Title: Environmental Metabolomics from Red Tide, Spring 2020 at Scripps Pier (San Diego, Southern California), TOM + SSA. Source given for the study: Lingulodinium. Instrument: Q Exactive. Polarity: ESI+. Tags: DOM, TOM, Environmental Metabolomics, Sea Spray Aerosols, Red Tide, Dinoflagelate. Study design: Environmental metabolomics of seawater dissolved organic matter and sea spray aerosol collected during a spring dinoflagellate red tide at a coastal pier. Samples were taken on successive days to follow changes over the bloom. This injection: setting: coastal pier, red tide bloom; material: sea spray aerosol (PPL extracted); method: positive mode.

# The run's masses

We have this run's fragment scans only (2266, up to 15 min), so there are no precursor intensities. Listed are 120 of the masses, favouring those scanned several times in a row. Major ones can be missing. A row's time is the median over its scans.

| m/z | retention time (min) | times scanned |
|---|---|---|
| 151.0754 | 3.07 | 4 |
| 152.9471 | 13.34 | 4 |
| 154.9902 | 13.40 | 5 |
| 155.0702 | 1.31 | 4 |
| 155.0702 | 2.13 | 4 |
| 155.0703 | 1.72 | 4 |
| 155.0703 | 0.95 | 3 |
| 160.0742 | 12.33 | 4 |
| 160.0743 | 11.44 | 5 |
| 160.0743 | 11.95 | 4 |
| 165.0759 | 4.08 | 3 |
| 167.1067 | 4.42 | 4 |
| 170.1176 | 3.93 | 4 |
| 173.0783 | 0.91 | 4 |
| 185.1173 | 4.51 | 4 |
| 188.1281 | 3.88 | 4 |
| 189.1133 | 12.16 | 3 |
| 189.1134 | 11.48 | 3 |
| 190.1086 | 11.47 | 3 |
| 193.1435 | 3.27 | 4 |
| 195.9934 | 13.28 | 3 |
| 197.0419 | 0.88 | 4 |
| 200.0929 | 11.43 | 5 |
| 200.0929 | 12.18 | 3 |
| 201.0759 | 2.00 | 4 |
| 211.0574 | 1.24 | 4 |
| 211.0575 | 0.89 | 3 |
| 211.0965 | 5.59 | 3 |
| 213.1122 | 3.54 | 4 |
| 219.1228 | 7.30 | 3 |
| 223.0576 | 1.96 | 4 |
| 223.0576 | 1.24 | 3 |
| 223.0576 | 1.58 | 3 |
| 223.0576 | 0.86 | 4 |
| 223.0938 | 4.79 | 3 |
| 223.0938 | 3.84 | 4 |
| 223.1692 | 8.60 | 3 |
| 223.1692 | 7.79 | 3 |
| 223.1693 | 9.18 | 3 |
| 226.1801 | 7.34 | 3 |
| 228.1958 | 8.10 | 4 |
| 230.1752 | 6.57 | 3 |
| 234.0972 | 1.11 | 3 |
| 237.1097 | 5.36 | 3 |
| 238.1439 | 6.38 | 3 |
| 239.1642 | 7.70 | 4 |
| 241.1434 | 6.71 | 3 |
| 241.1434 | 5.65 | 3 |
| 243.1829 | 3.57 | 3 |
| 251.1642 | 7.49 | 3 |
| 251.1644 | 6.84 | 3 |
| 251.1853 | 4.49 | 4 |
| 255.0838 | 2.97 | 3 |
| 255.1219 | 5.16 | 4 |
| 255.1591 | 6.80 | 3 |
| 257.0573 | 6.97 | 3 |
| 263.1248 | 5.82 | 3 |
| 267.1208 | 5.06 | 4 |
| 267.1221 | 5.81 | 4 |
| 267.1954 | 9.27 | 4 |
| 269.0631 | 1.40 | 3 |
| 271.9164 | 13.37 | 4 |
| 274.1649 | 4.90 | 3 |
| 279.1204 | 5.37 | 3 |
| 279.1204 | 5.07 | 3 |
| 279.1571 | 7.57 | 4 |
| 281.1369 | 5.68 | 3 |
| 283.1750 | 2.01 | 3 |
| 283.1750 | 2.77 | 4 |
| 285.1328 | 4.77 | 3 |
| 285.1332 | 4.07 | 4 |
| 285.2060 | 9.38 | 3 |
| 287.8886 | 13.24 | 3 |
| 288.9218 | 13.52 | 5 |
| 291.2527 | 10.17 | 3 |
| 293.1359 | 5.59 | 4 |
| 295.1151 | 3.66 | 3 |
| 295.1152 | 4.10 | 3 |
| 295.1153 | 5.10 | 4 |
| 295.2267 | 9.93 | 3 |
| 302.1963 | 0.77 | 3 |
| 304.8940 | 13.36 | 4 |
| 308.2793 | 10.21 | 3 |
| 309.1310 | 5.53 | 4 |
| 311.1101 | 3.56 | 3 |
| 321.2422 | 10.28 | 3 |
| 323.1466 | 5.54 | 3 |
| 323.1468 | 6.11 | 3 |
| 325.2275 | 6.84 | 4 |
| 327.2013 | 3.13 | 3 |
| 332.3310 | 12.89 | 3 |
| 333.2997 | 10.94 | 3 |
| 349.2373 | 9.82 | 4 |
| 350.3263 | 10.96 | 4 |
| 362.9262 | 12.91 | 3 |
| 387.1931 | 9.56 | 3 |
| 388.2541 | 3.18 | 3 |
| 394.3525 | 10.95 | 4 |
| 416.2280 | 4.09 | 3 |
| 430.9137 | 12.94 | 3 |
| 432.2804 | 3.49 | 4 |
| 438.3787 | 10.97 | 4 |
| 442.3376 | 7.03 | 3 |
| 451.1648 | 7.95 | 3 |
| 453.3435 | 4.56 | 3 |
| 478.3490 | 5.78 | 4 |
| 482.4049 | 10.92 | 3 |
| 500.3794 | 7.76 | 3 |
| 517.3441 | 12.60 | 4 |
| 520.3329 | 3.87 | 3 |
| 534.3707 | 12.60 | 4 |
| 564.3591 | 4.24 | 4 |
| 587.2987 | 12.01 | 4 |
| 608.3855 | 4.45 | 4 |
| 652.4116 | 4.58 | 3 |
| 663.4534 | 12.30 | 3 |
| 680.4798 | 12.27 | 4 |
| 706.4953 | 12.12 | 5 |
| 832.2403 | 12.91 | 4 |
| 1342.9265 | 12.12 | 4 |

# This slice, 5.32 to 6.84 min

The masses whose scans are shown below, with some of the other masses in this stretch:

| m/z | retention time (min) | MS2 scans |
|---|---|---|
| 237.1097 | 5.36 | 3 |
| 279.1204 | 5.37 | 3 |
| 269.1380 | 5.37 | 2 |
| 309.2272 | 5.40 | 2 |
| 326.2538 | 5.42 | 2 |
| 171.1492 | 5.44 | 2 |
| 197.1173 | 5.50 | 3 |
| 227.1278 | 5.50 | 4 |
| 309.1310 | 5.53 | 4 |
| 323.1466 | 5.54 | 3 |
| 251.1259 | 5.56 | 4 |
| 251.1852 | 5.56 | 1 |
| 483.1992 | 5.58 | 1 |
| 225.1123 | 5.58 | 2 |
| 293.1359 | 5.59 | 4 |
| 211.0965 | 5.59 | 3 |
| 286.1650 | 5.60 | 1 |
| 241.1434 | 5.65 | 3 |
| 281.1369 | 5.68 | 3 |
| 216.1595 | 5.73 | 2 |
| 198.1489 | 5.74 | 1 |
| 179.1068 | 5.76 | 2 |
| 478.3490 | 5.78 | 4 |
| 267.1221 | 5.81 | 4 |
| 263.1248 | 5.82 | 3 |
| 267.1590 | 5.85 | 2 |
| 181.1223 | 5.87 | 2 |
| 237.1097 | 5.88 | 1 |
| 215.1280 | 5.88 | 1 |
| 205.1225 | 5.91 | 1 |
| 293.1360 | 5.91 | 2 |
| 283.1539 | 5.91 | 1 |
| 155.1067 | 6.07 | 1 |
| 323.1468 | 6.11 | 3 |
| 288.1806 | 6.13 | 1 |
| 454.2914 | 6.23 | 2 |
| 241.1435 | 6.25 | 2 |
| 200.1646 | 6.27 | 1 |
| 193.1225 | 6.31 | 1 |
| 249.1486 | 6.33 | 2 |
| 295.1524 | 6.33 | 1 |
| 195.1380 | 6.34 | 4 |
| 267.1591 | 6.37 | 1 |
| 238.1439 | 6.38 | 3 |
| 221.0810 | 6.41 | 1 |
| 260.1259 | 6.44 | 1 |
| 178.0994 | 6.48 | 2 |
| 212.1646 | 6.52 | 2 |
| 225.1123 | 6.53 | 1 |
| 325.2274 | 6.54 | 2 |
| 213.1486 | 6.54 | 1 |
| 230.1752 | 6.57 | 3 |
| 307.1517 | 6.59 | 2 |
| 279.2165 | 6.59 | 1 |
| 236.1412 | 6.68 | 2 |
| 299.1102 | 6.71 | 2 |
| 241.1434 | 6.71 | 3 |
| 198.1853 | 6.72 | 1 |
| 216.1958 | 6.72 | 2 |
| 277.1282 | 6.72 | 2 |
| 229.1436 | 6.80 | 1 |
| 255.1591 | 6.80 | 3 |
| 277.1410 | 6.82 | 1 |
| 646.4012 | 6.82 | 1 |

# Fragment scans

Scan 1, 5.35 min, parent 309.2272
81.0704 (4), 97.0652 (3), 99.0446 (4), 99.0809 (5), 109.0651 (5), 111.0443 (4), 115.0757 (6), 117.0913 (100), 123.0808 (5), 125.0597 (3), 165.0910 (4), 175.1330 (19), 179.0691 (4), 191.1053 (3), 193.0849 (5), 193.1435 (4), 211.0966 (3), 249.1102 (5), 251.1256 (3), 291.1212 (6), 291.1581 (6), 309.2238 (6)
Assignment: Likely formula C15H32O6 ([M+H]+, ion C15H33O6+). (p = 0.95). Likely class: Organooxygen compounds.
Ranked candidates for C15H32O6 [M+H]+: OCCCOCCCOCCCOCCCOCCCO: 9% | PPG (5), CC(O)COC(C)COC(C)COC(C)COC(C)CO: 5% | other: 86%
Peak formulas, by exact mass: 99.0446: C5H7O2+ | 99.0809: C6H11O+ | 109.0651: C7H9O+ | 115.0757: C6H11O2+ | 117.0913: C6H13O2+ | 175.1330: C9H19O3+

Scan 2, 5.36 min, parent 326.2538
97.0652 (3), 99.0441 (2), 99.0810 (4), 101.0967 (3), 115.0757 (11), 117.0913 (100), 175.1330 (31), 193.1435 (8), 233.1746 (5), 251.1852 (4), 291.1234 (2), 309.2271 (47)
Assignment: Comes out with scan 1, and together they fit one molecule, C15H32O6, as [M+H]+ there and [M+NH4]+ here. Tentatively PPG (5), CC(O)COC(C)COC(C)COC(C)COC(C)CO or a related isomer (C15H32O6, [M+NH4]+). (p = 0.56).
Ranked candidates for C15H32O6 [M+NH4]+: PPG (5), CC(O)COC(C)COC(C)COC(C)COC(C)CO: 33% | OCCCOCCCOCCCOCCCOCCCO: 22% | CC(O)COCC(C)OCC(C)OCC(C)OCC(C)O (in silico): 6% | CC(O)COC(C)COCC(C)OCC(C)OCC(C)O: 4% | CC(O)COCC(C)OC(C)COCC(C)OC(C)CO: 3% | other: 32%
Peak formulas, by exact mass: 99.0810: C6H11O+ | 115.0757: C6H11O2+ | 117.0913: C6H13O2+ | 175.1330: C9H19O3+ | 193.1435: C9H21O4+ | 233.1746: C12H25O4+ | 309.2271: C15H33O6+ (loss of NH3)

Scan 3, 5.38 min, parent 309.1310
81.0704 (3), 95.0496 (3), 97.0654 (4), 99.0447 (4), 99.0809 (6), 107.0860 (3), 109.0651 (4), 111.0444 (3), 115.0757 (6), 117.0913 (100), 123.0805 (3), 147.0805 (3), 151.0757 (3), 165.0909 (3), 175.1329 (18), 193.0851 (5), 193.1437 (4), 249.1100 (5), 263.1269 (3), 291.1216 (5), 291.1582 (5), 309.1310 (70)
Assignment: Tentative composition C14H22NaO6+. This scan alone may not settle the call. (p = 0.75).
Peak formulas, by exact mass: 99.0809: C6H11O+ | 109.0651: C7H9O+ | 115.0757: C6H11O2+ | 117.0913: C6H13O2+ | 175.1329: C9H19O3+ | 249.1100: C12H18NaO4+ (loss of C2H4O2) | 291.1216: C14H20NaO5+ (loss of H2O) | 309.1310: C14H22NaO6+ precursor

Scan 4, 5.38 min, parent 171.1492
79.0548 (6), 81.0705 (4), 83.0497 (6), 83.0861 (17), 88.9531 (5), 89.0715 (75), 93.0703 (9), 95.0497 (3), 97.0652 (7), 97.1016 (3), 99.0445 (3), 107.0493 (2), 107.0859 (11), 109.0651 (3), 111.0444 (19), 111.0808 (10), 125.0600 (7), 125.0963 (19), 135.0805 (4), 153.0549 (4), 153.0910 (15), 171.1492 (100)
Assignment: Likely formula C9H18N2O ([M+H]+, ion C9H19N2O+). (p = 0.87).
Ranked candidates for C9H18N2O [M+H]+: 3-Cyclohexyl-1,1-dimethylurea, CN(C)C(=O)NC1CCCCC1: 24% | 1-Cyclohexyl-3-ethylurea, CCNC(=O)NC1CCCCC1: 5% | other: 71%
Peak formulas, by exact mass: 79.0548: C6H7+ | 81.0705: C6H9+ (loss of C3H10N2O) | 83.0497: C5H7O+ (loss of C4H12N2) | 83.0861: C6H11+ (loss of C3H8N2O) | 89.0715: C3H9N2O+ (loss of C6H10) | 93.0703: C7H9+ | 97.0652: C6H9O+ (loss of C3H10N2) | 107.0859: C8H11+ | 111.0808: C7H11O+ (loss of C2H8N2) | 125.0963: C8H13O+ (loss of CH6N2) | 171.1492: C9H19N2O+ precursor

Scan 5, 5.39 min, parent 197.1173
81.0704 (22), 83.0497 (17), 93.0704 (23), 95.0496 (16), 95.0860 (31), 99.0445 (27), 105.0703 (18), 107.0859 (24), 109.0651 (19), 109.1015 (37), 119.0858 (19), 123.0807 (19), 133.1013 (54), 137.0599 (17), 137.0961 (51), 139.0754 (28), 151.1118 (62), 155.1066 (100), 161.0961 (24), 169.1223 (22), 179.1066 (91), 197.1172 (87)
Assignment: Tentatively Loliolide, CC1(C)CC(O)CC2(C)OC(=O)C=C12 (C11H16O3, [M+H]+). (p = 0.53).
Ranked candidates for C11H16O3 [M+H]+: Loliolide, CC1(C)CC(O)CC2(C)OC(=O)C=C12: 53% | 2-acetyl-4,4,6-trimethylcyclohexane-1,3-dione, CC(=O)C1C(=O)C(C)CC(C)(C)C1=O: 3% | other: 44%
Peak formulas, by exact mass: 81.0704: C6H9+ | 83.0497: C5H7O+ | 93.0704: C7H9+ | 95.0496: C6H7O+ | 95.0860: C7H11+ | 99.0445: C5H7O2+ (loss of C6H10O) | 105.0703: C8H9+ (loss of C3H8O3) | 107.0859: C8H11+ (loss of C3H6O3) | 109.0651: C7H9O+ (loss of C4H8O2) | 109.1015: C8H13+ (loss of C3H4O3) | 119.0858: C9H11+ (loss of C2H6O3) | 133.1013: C10H13+ (loss of CH2O2 + H2O) | 137.0599: C8H9O2+ (loss of C3H8O) | 137.0961: C9H13O+ (loss of C2H4O2) | 139.0754: C8H11O2+ (loss of C3H6O) | 151.1118: C10H15O+ (loss of CH2O2) | 155.1066: C9H15O2+ (loss of C2H2O) | 161.0961: C11H13O+ (loss of 2 H2O) | 169.1223: C10H17O2+ (loss of CO) | 179.1066: C11H15O2+ (loss of H2O) | 197.1172: C11H17O3+ precursor

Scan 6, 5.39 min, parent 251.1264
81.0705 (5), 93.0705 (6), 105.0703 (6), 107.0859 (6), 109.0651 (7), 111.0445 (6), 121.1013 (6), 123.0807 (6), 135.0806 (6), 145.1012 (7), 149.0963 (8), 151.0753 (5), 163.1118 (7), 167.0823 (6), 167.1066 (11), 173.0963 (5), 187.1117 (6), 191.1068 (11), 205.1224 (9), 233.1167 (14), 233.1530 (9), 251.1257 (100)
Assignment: Neutral losses: H2O to 233.1167, CH2O2 to 205.1224, C2H4O2 to 191.1068, CH2O2 + H2O to 187.1117. By mass alone: 163.1118 C11H15O+, 149.0963 C10H13O+, 145.1012 C11H13+, 135.0806 C9H11O+, 111.0445 C6H7O2+, 109.0651 C7H9O+, 107.0859 C8H11+, 105.0703 C8H9+, 93.0705 C7H9+, 81.0705 C6H9+. No confident formula. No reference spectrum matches.

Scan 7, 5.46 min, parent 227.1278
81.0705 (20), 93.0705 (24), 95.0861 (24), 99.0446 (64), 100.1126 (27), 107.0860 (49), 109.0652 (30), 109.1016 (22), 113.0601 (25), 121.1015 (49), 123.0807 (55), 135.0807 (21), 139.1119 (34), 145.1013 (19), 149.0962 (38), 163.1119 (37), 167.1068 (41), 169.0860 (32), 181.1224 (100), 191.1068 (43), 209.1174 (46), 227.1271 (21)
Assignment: Likely formula C12H18O4 ([M+H]+, ion C12H19O4+). (p = 0.86).
Peak formulas, by exact mass: 81.0705: C6H9+ | 93.0705: C7H9+ | 95.0861: C7H11+ | 99.0446: C5H7O2+ | 107.0860: C8H11+ | 109.0652: C7H9O+ | 109.1016: C8H13+ | 113.0601: C6H9O2+ | 135.0807: C9H11O+ (loss of C3H8O3) | 139.1119: C9H15O+ (loss of C3H4O3) | 145.1013: C11H13+ | 149.0962: C10H13O+ (loss of C2H6O3) | 163.1119: C11H15O+ (loss of CH2O2 + H2O) | 167.1068: C10H15O2+ (loss of C2H4O2) | 169.0860: C9H13O3+ (loss of C3H6O) | 181.1224: C11H17O2+ (loss of CH2O2) | 191.1068: C12H15O2+ (loss of 2 H2O) | 209.1174: C12H17O3+ (loss of H2O) | 227.1271: C12H19O4+ precursor

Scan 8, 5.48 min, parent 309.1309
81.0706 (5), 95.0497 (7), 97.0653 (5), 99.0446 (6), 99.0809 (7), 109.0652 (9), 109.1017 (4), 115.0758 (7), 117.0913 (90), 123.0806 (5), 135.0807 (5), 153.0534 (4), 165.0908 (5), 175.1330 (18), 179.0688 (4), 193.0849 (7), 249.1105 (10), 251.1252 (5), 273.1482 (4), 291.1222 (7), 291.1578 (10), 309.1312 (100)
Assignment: Tentative composition C14H22NaO6+. This scan alone may not settle the call. (p = 0.88).
Peak formulas, by exact mass: 81.0706: C6H9+ | 95.0497: C6H7O+ | 97.0653: C6H9O+ | 99.0446: C5H7O2+ | 99.0809: C6H11O+ | 109.0652: C7H9O+ | 109.1017: C8H13+ | 115.0758: C6H11O2+ | 117.0913: C6H13O2+ | 135.0807: C9H11O+ | 153.0534: C6H10NaO3+ | 165.0908: C10H13O2+ | 175.1330: C9H19O3+ | 179.0688: C8H12NaO3+ | 193.0849: C9H14NaO3+ | 249.1105: C12H18NaO4+ (loss of C2H4O2) | 251.1252: C12H20NaO4+ (loss of C2H2O2) | 309.1312: C14H22NaO6+ precursor

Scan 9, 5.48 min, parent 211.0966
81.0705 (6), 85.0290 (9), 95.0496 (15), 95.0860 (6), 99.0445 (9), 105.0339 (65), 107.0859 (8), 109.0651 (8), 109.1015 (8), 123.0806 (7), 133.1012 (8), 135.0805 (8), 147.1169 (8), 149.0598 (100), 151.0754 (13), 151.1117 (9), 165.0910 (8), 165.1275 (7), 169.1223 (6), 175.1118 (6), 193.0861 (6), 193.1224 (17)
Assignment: Tentatively 2-(2-Hydroxyethoxy)ethyl benzoate, O=C(OCCOCCO)c1ccccc1 (C11H14O4, [M+H]+). (p = 0.56). Likely class: Benzene and substituted derivatives.
Ranked candidates for C11H14O4 [M+H]+: 2-(2-Hydroxyethoxy)ethyl benzoate, O=C(OCCOCCO)c1ccccc1: 56% | other: 44%
Peak formulas, by exact mass: 81.0705: C6H9+ | 85.0290: C4H5O2+ | 95.0496: C6H7O+ | 95.0860: C7H11+ | 99.0445: C5H7O2+ | 105.0339: C7H5O+ | 107.0859: C8H11+ | 109.0651: C7H9O+ | 109.1015: C8H13+ | 133.1012: C10H13+ (loss of CH2O4) | 135.0805: C9H11O+ (loss of C2H4O3) | 149.0598: C9H9O2+ (loss of C2H6O2) | 151.0754: C9H11O2+ (loss of C2H4O2) | 165.0910: C10H13O2+ (loss of CH2O2) | 193.0861: C11H13O3+ (loss of H2O)

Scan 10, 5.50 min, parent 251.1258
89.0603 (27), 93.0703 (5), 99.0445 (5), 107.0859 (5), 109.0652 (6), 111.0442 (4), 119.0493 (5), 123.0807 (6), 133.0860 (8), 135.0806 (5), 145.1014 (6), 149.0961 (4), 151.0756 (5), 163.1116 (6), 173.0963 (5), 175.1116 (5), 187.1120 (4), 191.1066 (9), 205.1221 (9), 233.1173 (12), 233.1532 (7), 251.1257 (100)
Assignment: Likely formula C12H20O4 ([M+Na]+, ion C12H20NaO4+). This scan alone may not settle the call. (p = 0.85).
Peak formulas, by exact mass: 89.0603: C4H9O2+ | 93.0703: C7H9+ | 99.0445: C5H7O2+ | 107.0859: C8H11+ | 109.0652: C7H9O+ | 111.0442: C6H7O2+ | 119.0493: C8H7O+ | 133.0860: C6H13O3+ | 135.0806: C9H11O+ | 145.1014: C11H13+ | 149.0961: C10H13O+ | 151.0756: C9H11O2+ | 163.1116: C11H15O+ | 173.0963: C12H13O+ | 175.1116: C12H15O+ | 191.1066: C12H15O2+ | 251.1257: C12H20NaO4+ precursor

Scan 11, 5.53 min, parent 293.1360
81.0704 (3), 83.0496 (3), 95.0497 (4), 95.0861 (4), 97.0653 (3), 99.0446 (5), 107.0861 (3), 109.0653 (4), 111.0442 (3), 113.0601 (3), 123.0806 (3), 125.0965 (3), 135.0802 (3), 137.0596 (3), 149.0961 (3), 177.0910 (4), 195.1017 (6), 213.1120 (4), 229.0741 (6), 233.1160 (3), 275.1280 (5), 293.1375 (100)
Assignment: Likely formula C14H22O5 ([M+Na]+, ion C14H22NaO5+). (p = 0.87).
Peak formulas, by exact mass: 81.0704: C6H9+ | 83.0496: C5H7O+ | 95.0497: C6H7O+ | 95.0861: C7H11+ | 97.0653: C6H9O+ | 99.0446: C5H7O2+ | 107.0861: C8H11+ | 109.0653: C7H9O+ | 111.0442: C6H7O2+ | 113.0601: C6H9O2+ | 125.0965: C8H13O+ | 135.0802: C9H11O+ | 137.0596: C8H9O2+ | 149.0961: C10H13O+ | 177.0910: C11H13O2+ | 195.1017: C11H15O3+ (loss of C3H7NaO2) | 213.1120: C11H17O4+ (loss of C3H5NaO) | 233.1160: C12H18NaO3+ (loss of C2H4O2) | 293.1375: C14H22NaO5+ precursor

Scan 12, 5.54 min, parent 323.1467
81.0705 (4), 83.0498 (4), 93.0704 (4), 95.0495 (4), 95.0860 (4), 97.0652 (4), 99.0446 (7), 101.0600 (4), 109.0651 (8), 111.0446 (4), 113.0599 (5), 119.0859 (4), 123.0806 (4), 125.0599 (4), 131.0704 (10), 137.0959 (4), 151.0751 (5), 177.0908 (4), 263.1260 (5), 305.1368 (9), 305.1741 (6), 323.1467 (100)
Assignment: Tentative composition C15H24NaO6+. (p = 0.84).
Peak formulas, by exact mass: 81.0705: C6H9+ | 83.0498: C5H7O+ | 93.0704: C7H9+ | 95.0495: C6H7O+ | 95.0860: C7H11+ | 97.0652: C6H9O+ | 99.0446: C5H7O2+ | 101.0600: C5H9O2+ | 109.0651: C7H9O+ | 111.0446: C6H7O2+ | 113.0599: C6H9O2+ | 119.0859: C9H11+ | 125.0599: C7H9O2+ | 131.0704: C6H11O3+ | 137.0959: C9H13O+ | 151.0751: C9H11O2+ | 177.0908: C11H13O2+ | 263.1260: C13H20NaO4+ (loss of C2H4O2) | 305.1368: C15H22NaO5+ (loss of H2O) | 323.1467: C15H24NaO6+ precursor

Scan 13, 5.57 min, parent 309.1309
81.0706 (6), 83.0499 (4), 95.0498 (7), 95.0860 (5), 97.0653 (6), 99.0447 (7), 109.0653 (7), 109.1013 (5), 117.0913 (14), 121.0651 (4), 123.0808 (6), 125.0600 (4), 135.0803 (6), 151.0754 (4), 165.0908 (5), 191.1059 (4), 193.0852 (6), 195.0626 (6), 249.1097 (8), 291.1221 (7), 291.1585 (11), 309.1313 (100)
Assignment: Likely formula C14H22O6 ([M+Na]+, ion C14H22NaO6+). This scan alone may not settle the call. (p = 0.72).
Peak formulas, by exact mass: 81.0706: C6H9+ | 83.0499: C5H7O+ | 95.0498: C6H7O+ | 95.0860: C7H11+ | 97.0653: C6H9O+ | 99.0447: C5H7O2+ | 109.0653: C7H9O+ | 109.1013: C8H13+ | 117.0913: C6H13O2+ | 121.0651: C8H9O+ | 125.0600: C7H9O2+ | 135.0803: C9H11O+ | 151.0754: C9H11O2+ | 165.0908: C10H13O2+ | 195.0626: C8H12NaO4+ | 249.1097: C12H18NaO4+ (loss of C2H4O2) | 291.1221: C14H20NaO5+ (loss of H2O) | 309.1313: C14H22NaO6+ precursor

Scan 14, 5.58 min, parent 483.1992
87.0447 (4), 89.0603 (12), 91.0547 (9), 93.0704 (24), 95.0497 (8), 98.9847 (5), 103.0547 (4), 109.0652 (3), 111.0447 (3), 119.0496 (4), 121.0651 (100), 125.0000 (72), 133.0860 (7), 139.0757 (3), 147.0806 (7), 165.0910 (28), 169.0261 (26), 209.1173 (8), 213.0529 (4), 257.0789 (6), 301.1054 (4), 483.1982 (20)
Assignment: By mass alone: 147.0806 C10H11O+, 133.0860 C6H13O3+, 121.0651 C8H9O+, 95.0497 C6H7O+, 93.0704 C7H9+, 91.0547 C7H7+, 89.0603 C4H9O2+. Candidate ion formulas, none certain: C20H36O11P+ 0.48; C25H32NaO8+ 0.10. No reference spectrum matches.

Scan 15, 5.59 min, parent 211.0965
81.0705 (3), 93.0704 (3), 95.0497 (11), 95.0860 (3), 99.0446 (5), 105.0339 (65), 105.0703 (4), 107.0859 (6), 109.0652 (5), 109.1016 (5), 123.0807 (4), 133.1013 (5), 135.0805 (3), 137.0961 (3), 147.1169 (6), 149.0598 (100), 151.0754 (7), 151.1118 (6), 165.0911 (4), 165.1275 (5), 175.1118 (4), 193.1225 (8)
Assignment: Tentatively 2-(2-Hydroxyethoxy)ethyl benzoate, O=C(OCCOCCO)c1ccccc1 (C11H14O4, [M+H]+). (p = 0.56).
Ranked candidates for C11H14O4 [M+H]+: 2-(2-Hydroxyethoxy)ethyl benzoate, O=C(OCCOCCO)c1ccccc1: 56% | other: 44%
Peak formulas, by exact mass: 95.0497: C6H7O+ | 99.0446: C5H7O2+ | 105.0339: C7H5O+ | 107.0859: C8H11+ | 109.0652: C7H9O+ | 109.1016: C8H13+ | 133.1013: C10H13+ (loss of CH2O4) | 149.0598: C9H9O2+ (loss of C2H6O2) | 151.0754: C9H11O2+ (loss of C2H4O2)

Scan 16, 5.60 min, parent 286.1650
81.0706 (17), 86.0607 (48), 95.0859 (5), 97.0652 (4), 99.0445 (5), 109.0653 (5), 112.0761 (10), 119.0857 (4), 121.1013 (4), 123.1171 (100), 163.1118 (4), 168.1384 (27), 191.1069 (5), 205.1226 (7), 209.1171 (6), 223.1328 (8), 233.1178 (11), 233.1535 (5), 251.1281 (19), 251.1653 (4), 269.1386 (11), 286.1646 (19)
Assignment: Ion formula C14H24NO5+; adduct and structure open. (p = 0.99).
Peak formulas, by exact mass: 81.0706: C6H9+ | 86.0607: C4H8NO+ | 95.0859: C7H11+ | 99.0445: C5H7O2+ | 109.0653: C7H9O+ | 112.0761: C6H10NO+ | 123.1171: C9H15+ | 163.1118: C11H15O+ | 168.1384: C10H18NO+ | 191.1069: C12H15O2+ | 205.1226: C13H17O2+ | 209.1171: C12H17O3+ (loss of C2H7NO2) | 223.1328: C13H19O3+ (loss of CH5NO2) | 233.1178: C14H17O3+ (loss of 2 H2O + NH3) | 251.1281: C14H19O4+ (loss of H2O + NH3) | 269.1386: C14H21O5+ (loss of NH3) | 286.1646: C14H24NO5+ precursor

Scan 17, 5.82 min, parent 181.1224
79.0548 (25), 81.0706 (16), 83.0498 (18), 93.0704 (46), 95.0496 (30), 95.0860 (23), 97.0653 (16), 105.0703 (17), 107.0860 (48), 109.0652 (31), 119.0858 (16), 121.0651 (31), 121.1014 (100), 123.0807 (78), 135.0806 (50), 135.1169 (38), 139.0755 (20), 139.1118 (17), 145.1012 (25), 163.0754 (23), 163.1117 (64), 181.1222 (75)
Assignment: Ion formula C11H17O2+; adduct and structure open. (p = 1.00).
Peak formulas, by exact mass: 79.0548: C6H7+ | 81.0706: C6H9+ | 83.0498: C5H7O+ (loss of C6H10O) | 93.0704: C7H9+ (loss of C4H8O2) | 95.0496: C6H7O+ (loss of C5H10O) | 95.0860: C7H11+ (loss of C4H6O2) | 97.0653: C6H9O+ (loss of C5H8O) | 105.0703: C8H9+ (loss of C3H8O2) | 107.0860: C8H11+ (loss of C3H6O2) | 109.0652: C7H9O+ (loss of C4H8O) | 119.0858: C9H11+ (loss of C2H6O2) | 121.0651: C8H9O+ (loss of C3H8O) | 135.0806: C9H11O+ (loss of C2H6O) | 135.1169: C10H15+ (loss of CH2O2) | 139.0755: C8H11O2+ (loss of C3H6) | 139.1118: C9H15O+ (loss of C2H2O) | 145.1012: C11H13+ (loss of 2 H2O) | 163.1117: C11H15O+ (loss of H2O) | 181.1222: C11H17O2+ precursor

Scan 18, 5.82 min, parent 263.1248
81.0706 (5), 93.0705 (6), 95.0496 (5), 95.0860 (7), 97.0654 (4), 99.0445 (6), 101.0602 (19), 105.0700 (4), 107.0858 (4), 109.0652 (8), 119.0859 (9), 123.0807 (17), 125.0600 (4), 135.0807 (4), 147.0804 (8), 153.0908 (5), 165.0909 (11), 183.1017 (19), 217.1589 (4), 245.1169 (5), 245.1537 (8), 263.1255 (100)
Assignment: Ion formula C13H20NaO4+; adduct and structure open. This ion alone may not settle the call. (p = 0.93).
Peak formulas, by exact mass: 81.0706: C6H9+ | 93.0705: C7H9+ | 95.0496: C6H7O+ | 95.0860: C7H11+ | 97.0654: C6H9O+ | 99.0445: C5H7O2+ | 101.0602: C5H9O2+ | 105.0700: C8H9+ | 107.0858: C8H11+ | 109.0652: C7H9O+ | 119.0859: C9H11+ | 125.0600: C7H9O2+ | 135.0807: C9H11O+ | 147.0804: C10H11O+ | 153.0908: C9H13O2+ | 165.0909: C10H13O2+ (loss of C3H7NaO2) | 183.1017: C10H15O3+ (loss of C3H5NaO) | 263.1255: C13H20NaO4+ precursor

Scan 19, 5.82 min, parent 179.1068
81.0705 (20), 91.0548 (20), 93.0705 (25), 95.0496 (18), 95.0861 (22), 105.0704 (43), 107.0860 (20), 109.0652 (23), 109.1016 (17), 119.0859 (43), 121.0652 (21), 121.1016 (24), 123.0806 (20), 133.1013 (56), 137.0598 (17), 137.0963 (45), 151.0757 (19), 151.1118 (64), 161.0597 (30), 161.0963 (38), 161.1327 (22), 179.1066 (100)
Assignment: Ion formula C11H15O2+; adduct and structure open. (p = 1.00).
Peak formulas, by exact mass: 81.0705: C6H9+ (loss of C5H6O2) | 91.0548: C7H7+ (loss of C4H8O2) | 93.0705: C7H9+ (loss of C4H6O2) | 95.0496: C6H7O+ (loss of C5H8O) | 95.0861: C7H11+ (loss of C4H4O2) | 105.0704: C8H9+ (loss of C3H6O2) | 107.0860: C8H11+ (loss of C3H4O2) | 109.0652: C7H9O+ (loss of C4H6O) | 109.1016: C8H13+ (loss of C3H2O2) | 119.0859: C9H11+ (loss of C2H4O2) | 121.0652: C8H9O+ (loss of C3H6O) | 133.1013: C10H13+ (loss of CH2O2) | 137.0598: C8H9O2+ (loss of C3H6) | 137.0963: C9H13O+ (loss of C2H2O) | 151.0757: C9H11O2+ (loss of C2H4) | 151.1118: C10H15O+ (loss of CO) | 161.0963: C11H13O+ (loss of H2O) | 179.1066: C11H15O2+ precursor

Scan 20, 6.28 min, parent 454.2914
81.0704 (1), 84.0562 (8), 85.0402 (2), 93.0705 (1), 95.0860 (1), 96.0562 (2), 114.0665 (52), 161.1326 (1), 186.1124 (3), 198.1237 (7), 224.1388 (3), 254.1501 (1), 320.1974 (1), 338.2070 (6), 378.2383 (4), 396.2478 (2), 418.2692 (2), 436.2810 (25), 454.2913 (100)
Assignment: Likely formula C23H39N3O6 ([M+H]+, ion C23H40N3O6+). (p = 0.76).
Peak formulas, by exact mass: 84.0562: C3H6N3+ | 85.0402: C3H5N2O+ | 96.0562: C4H6N3+ | 114.0665: C4H8N3O+ | 186.1124: C9H16NO3+ | 198.1237: C9H16N3O2+ | 436.2810: C23H38N3O5+ (loss of H2O) | 454.2913: C23H40N3O6+ precursor

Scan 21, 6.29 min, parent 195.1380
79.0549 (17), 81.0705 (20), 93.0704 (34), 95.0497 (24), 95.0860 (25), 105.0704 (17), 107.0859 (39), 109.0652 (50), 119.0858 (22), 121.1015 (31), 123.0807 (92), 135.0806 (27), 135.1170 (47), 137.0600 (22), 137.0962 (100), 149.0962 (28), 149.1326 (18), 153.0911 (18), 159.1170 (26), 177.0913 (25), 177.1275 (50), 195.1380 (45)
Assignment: Ion formula C12H19O2+; adduct and structure open. (p = 1.00).
Peak formulas, by exact mass: 79.0549: C6H7+ | 81.0705: C6H9+ | 93.0704: C7H9+ | 95.0497: C6H7O+ | 95.0860: C7H11+ | 105.0704: C8H9+ (loss of C4H10O2) | 107.0859: C8H11+ (loss of C4H8O2) | 109.0652: C7H9O+ (loss of C5H10O) | 119.0858: C9H11+ (loss of C3H8O2) | 135.0806: C9H11O+ (loss of C3H8O) | 135.1170: C10H15+ (loss of C2H4O2) | 137.0600: C8H9O2+ (loss of C4H10) | 137.0962: C9H13O+ (loss of C3H6O) | 149.0962: C10H13O+ (loss of C2H6O) | 149.1326: C11H17+ (loss of CH2O2) | 153.0911: C9H13O2+ (loss of C3H6) | 159.1170: C12H15+ (loss of 2 H2O) | 177.1275: C12H17O+ (loss of H2O) | 195.1380: C12H19O2+ precursor

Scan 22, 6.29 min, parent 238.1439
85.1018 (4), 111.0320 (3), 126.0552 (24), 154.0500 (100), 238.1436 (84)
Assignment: Likely formula C13H19NO3 ([M+H]+, ion C13H20NO3+). (p = 0.99).
Peak formulas, by exact mass: 85.1018: C6H13+ | 126.0552: C6H8NO2+ | 154.0500: C7H8NO3+ (loss of C6H12) | 238.1436: C13H20NO3+ precursor

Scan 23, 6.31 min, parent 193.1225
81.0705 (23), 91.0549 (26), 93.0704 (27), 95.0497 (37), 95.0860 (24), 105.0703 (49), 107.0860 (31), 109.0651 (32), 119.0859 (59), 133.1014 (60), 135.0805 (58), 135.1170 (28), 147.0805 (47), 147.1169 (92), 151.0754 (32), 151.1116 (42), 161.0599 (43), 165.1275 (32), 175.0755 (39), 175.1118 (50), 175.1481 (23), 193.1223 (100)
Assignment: Ion formula C12H17O2+; adduct and structure open. (p = 1.00).
Peak formulas, by exact mass: 81.0705: C6H9+ | 91.0549: C7H7+ | 93.0704: C7H9+ | 95.0497: C6H7O+ (loss of C6H10O) | 95.0860: C7H11+ (loss of C5H6O2) | 105.0703: C8H9+ (loss of C4H8O2) | 107.0860: C8H11+ (loss of C4H6O2) | 109.0651: C7H9O+ (loss of C5H8O) | 119.0859: C9H11+ (loss of C3H6O2) | 133.1014: C10H13+ (loss of C2H4O2) | 135.0805: C9H11O+ (loss of C3H6O) | 135.1170: C10H15+ (loss of C2H2O2) | 147.0805: C10H11O+ (loss of C2H6O) | 147.1169: C11H15+ (loss of CH2O2) | 151.0754: C9H11O2+ (loss of C3H6) | 151.1116: C10H15O+ (loss of C2H2O) | 165.1275: C11H17O+ (loss of CO) | 175.1118: C12H15O+ (loss of H2O) | 193.1223: C12H17O2+ precursor

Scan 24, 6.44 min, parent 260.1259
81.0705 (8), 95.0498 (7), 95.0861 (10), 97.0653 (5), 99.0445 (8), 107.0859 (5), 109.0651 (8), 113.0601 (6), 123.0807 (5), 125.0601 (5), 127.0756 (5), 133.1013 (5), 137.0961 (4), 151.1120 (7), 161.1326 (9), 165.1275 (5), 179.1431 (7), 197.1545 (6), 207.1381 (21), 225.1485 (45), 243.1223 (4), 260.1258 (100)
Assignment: Appears at about the same time as scan 22, and together they fit one molecule, C13H19NO3, as [M+H]+ there and [M+Na]+ here. The ion is then C13H19NNaO3+.
Peak formulas, by exact mass: 81.0705: C6H9+ | 95.0498: C6H7O+ | 95.0861: C7H11+ | 97.0653: C6H9O+ | 99.0445: C5H7O2+ | 107.0859: C8H11+ | 109.0651: C7H9O+ | 113.0601: C6H9O2+ | 125.0601: C7H9O2+ | 127.0756: C7H11O2+ | 133.1013: C10H13+ | 137.0961: C9H13O+ | 151.1120: C10H15O+ | 161.1326: C12H17+ (loss of CH2NNaO3) | 165.1275: C11H17O+ (loss of C2H2NNaO2) | 179.1431: C12H19O+ (loss of CNNaO2) | 207.1381: C13H19O2+ (loss of NNaO) | 260.1258: C13H19NNaO3+ precursor

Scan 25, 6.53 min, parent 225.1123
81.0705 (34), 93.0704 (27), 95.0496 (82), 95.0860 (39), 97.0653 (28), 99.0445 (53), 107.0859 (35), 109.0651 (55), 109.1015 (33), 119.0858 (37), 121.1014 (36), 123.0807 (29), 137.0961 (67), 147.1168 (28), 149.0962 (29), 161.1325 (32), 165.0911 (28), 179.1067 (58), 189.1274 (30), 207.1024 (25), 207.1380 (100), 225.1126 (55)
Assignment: Ion formula C12H17O4+; adduct and structure open. This scan alone may not settle the call. (p = 0.97).
Peak formulas, by exact mass: 81.0705: C6H9+ | 93.0704: C7H9+ | 95.0496: C6H7O+ | 95.0860: C7H11+ | 97.0653: C6H9O+ | 99.0445: C5H7O2+ | 107.0859: C8H11+ | 109.0651: C7H9O+ | 109.1015: C8H13+ | 119.0858: C9H11+ | 137.0961: C9H13O+ (loss of C3H4O3) | 147.1168: C11H15+ (loss of CH2O4) | 149.0962: C10H13O+ (loss of C2H4O3) | 165.0911: C10H13O2+ (loss of C2H4O2) | 179.1067: C11H15O2+ (loss of CH2O2) | 207.1024: C12H15O3+ (loss of H2O) | 225.1126: C12H17O4+ precursor

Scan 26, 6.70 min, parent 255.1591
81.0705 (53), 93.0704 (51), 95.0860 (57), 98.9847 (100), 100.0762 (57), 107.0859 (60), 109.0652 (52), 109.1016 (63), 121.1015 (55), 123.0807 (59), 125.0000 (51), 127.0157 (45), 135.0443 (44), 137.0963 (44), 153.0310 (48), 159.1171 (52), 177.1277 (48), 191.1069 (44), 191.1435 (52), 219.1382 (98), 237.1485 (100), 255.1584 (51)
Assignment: Likely formula C14H22O4 ([M+H]+, ion C14H23O4+). (p = 0.74).
Peak formulas, by exact mass: 81.0705: C6H9+ | 93.0704: C7H9+ | 95.0860: C7H11+ | 107.0859: C8H11+ | 109.0652: C7H9O+ | 109.1016: C8H13+ | 135.0443: C8H7O2+ | 137.0963: C9H13O+ | 159.1171: C12H15+ | 177.1277: C12H17O+ (loss of C2H6O3) | 191.1069: C12H15O2+ | 191.1435: C13H19O+ (loss of CH2O2 + H2O) | 219.1382: C14H19O2+ (loss of 2 H2O) | 237.1485: C14H21O3+ (loss of H2O) | 255.1584: C14H23O4+ precursor

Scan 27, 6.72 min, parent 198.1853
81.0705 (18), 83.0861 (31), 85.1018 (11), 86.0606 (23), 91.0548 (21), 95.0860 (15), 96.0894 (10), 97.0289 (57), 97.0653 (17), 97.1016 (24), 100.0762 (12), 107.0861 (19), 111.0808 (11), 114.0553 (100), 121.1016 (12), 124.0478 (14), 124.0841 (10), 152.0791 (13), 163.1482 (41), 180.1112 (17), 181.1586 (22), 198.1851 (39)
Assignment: Ion formula C12H24NO+; adduct and structure open. This ion alone may not settle the call. (p = 0.98).
Peak formulas, by exact mass: 81.0705: C6H9+ | 83.0861: C6H11+ | 85.1018: C6H13+ | 86.0606: C4H8NO+ | 91.0548: C7H7+ | 95.0860: C7H11+ | 97.0653: C6H9O+ | 97.1016: C7H13+ | 100.0762: C5H10NO+ (loss of C7H14) | 107.0861: C8H11+ | 111.0808: C7H11O+ (loss of C5H13N) | 163.1482: C12H19+ (loss of H2O + NH3) | 181.1586: C12H21O+ (loss of NH3) | 198.1851: C12H24NO+ precursor

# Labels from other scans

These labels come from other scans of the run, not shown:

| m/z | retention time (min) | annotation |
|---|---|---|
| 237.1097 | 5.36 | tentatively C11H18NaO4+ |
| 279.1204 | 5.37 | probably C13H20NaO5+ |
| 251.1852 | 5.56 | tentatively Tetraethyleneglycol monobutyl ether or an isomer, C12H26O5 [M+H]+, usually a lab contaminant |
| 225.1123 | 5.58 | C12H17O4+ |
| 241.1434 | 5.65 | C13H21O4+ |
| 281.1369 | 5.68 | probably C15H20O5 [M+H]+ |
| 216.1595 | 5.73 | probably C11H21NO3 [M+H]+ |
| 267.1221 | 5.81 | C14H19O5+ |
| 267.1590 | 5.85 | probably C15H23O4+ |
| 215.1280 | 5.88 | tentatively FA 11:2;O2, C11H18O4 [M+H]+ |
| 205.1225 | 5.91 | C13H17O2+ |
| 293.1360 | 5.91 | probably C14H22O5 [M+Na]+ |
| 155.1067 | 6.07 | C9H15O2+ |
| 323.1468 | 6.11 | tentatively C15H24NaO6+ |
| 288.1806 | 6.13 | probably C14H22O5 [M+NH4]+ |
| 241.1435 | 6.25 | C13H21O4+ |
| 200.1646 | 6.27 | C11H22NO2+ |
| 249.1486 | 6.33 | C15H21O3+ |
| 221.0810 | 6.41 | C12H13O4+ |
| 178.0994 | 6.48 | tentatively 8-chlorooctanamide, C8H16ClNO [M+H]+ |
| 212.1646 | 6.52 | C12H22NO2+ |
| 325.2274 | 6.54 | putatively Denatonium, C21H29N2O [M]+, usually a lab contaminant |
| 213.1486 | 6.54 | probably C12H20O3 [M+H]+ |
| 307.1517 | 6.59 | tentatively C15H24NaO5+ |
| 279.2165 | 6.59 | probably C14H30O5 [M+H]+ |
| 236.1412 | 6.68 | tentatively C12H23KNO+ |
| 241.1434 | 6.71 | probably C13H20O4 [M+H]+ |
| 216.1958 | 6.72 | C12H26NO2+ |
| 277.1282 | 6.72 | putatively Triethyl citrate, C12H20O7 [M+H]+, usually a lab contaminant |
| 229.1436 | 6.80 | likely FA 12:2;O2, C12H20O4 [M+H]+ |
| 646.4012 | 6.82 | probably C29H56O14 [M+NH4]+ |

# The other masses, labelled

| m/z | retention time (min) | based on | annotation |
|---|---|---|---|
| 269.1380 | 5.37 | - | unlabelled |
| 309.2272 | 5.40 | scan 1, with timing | probably [M+H]+ of the molecule that gives 326.2538 (tentatively PPG (5) or an isomer), usually a lab contaminant |
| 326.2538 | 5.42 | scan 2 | tentatively PPG (5) or an isomer, C15H32O6 [M+NH4]+, usually a lab contaminant |
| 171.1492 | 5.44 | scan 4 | probably C9H18N2O [M+H]+ |
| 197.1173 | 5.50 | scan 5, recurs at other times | tentatively Loliolide, C11H16O3 [M+H]+ (perhaps background, or a peak's tail) |
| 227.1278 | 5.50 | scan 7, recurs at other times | probably C12H18O4 [M+H]+ (perhaps background, or a peak's tail) |
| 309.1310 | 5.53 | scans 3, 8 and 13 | probably C14H22O6 [M+Na]+ |
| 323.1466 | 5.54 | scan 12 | tentatively C15H24NaO6+ |
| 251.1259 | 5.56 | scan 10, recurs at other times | probably C12H20O4 [M+Na]+ (perhaps background, or a peak's tail) |
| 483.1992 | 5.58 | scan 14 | unlabelled |
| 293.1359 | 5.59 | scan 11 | probably C14H22O5 [M+Na]+ |
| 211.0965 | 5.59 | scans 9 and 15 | tentatively 2-(2-Hydroxyethoxy)ethyl benzoate, C11H14O4 [M+H]+, usually a lab contaminant |
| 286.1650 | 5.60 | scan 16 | C14H24NO5+ |
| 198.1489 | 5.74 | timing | probably [M+H-H2O]+ of the molecule that gives 216.1595 (C11H21NO3) |
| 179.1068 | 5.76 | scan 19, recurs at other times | C11H15O2+ (perhaps background, or a peak's tail) |
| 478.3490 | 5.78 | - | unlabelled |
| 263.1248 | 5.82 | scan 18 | probably C13H20NaO4+ |
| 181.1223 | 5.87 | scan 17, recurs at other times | C11H17O2+ (perhaps background, or a peak's tail) |
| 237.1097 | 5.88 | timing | probably [M+Na]+ of the molecule that gives 215.1280 (tentatively FA 11:2;O2) |
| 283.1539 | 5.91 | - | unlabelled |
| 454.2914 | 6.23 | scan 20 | probably C23H39N3O6 [M+H]+ |
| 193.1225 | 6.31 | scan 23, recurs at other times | C12H17O2+ (perhaps background, or a peak's tail) |
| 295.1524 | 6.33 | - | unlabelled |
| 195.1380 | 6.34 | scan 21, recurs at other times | C12H19O2+ (perhaps background, or a peak's tail) |
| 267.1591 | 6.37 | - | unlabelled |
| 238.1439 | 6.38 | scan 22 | probably C13H19NO3 [M+H]+ |
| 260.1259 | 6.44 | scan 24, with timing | probably [M+Na]+ of the molecule that gives 238.1439 (C13H19NO3) |
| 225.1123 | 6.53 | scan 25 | probably C12H17O4+ |
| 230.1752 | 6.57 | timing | probably [M+NH4]+ of the molecule that gives 213.1486 (C12H20O3) |
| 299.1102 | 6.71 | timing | probably [M+Na]+ of the molecule that gives 277.1282 (putatively Triethyl citrate), usually a lab contaminant |
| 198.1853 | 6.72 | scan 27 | probably C12H24NO+ |
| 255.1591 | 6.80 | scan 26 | probably C14H22O4 [M+H]+ |
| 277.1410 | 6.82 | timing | probably [M+Na]+ of the molecule that gives 255.1591 (C14H22O4) |

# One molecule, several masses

- At 5.42 min, 2 masses probably come from one molecule, tentatively PPG (5) or an isomer (C15H32O6), usually a lab contaminant: 326.2538 [M+NH4]+ and 309.2272 [M+H]+.
- At 5.73 min, 2 masses probably come from one molecule, C11H21NO3: 216.1595 [M+H]+ and 198.1489 [M+H-H2O]+.
- At 5.88 min, 2 masses probably come from one molecule, tentatively FA 11:2;O2 (C11H18O4): 215.1280 [M+H]+ and 237.1097 [M+Na]+.
- At 6.38 min, 2 masses probably come from one molecule, C13H19NO3: 238.1439 [M+H]+ and 260.1259 [M+Na]+.
- At 6.54 min, 2 masses probably come from one molecule, C12H20O3: 213.1486 [M+H]+ and 230.1752 [M+NH4]+.
- At 6.72 min, 2 masses probably come from one molecule, putatively Triethyl citrate (C12H20O7), usually a lab contaminant: 277.1282 [M+H]+ and 299.1102 [M+Na]+.
- At 6.80 min, 2 masses probably come from one molecule, C14H22O4: 255.1591 [M+H]+ and 277.1410 [M+Na]+.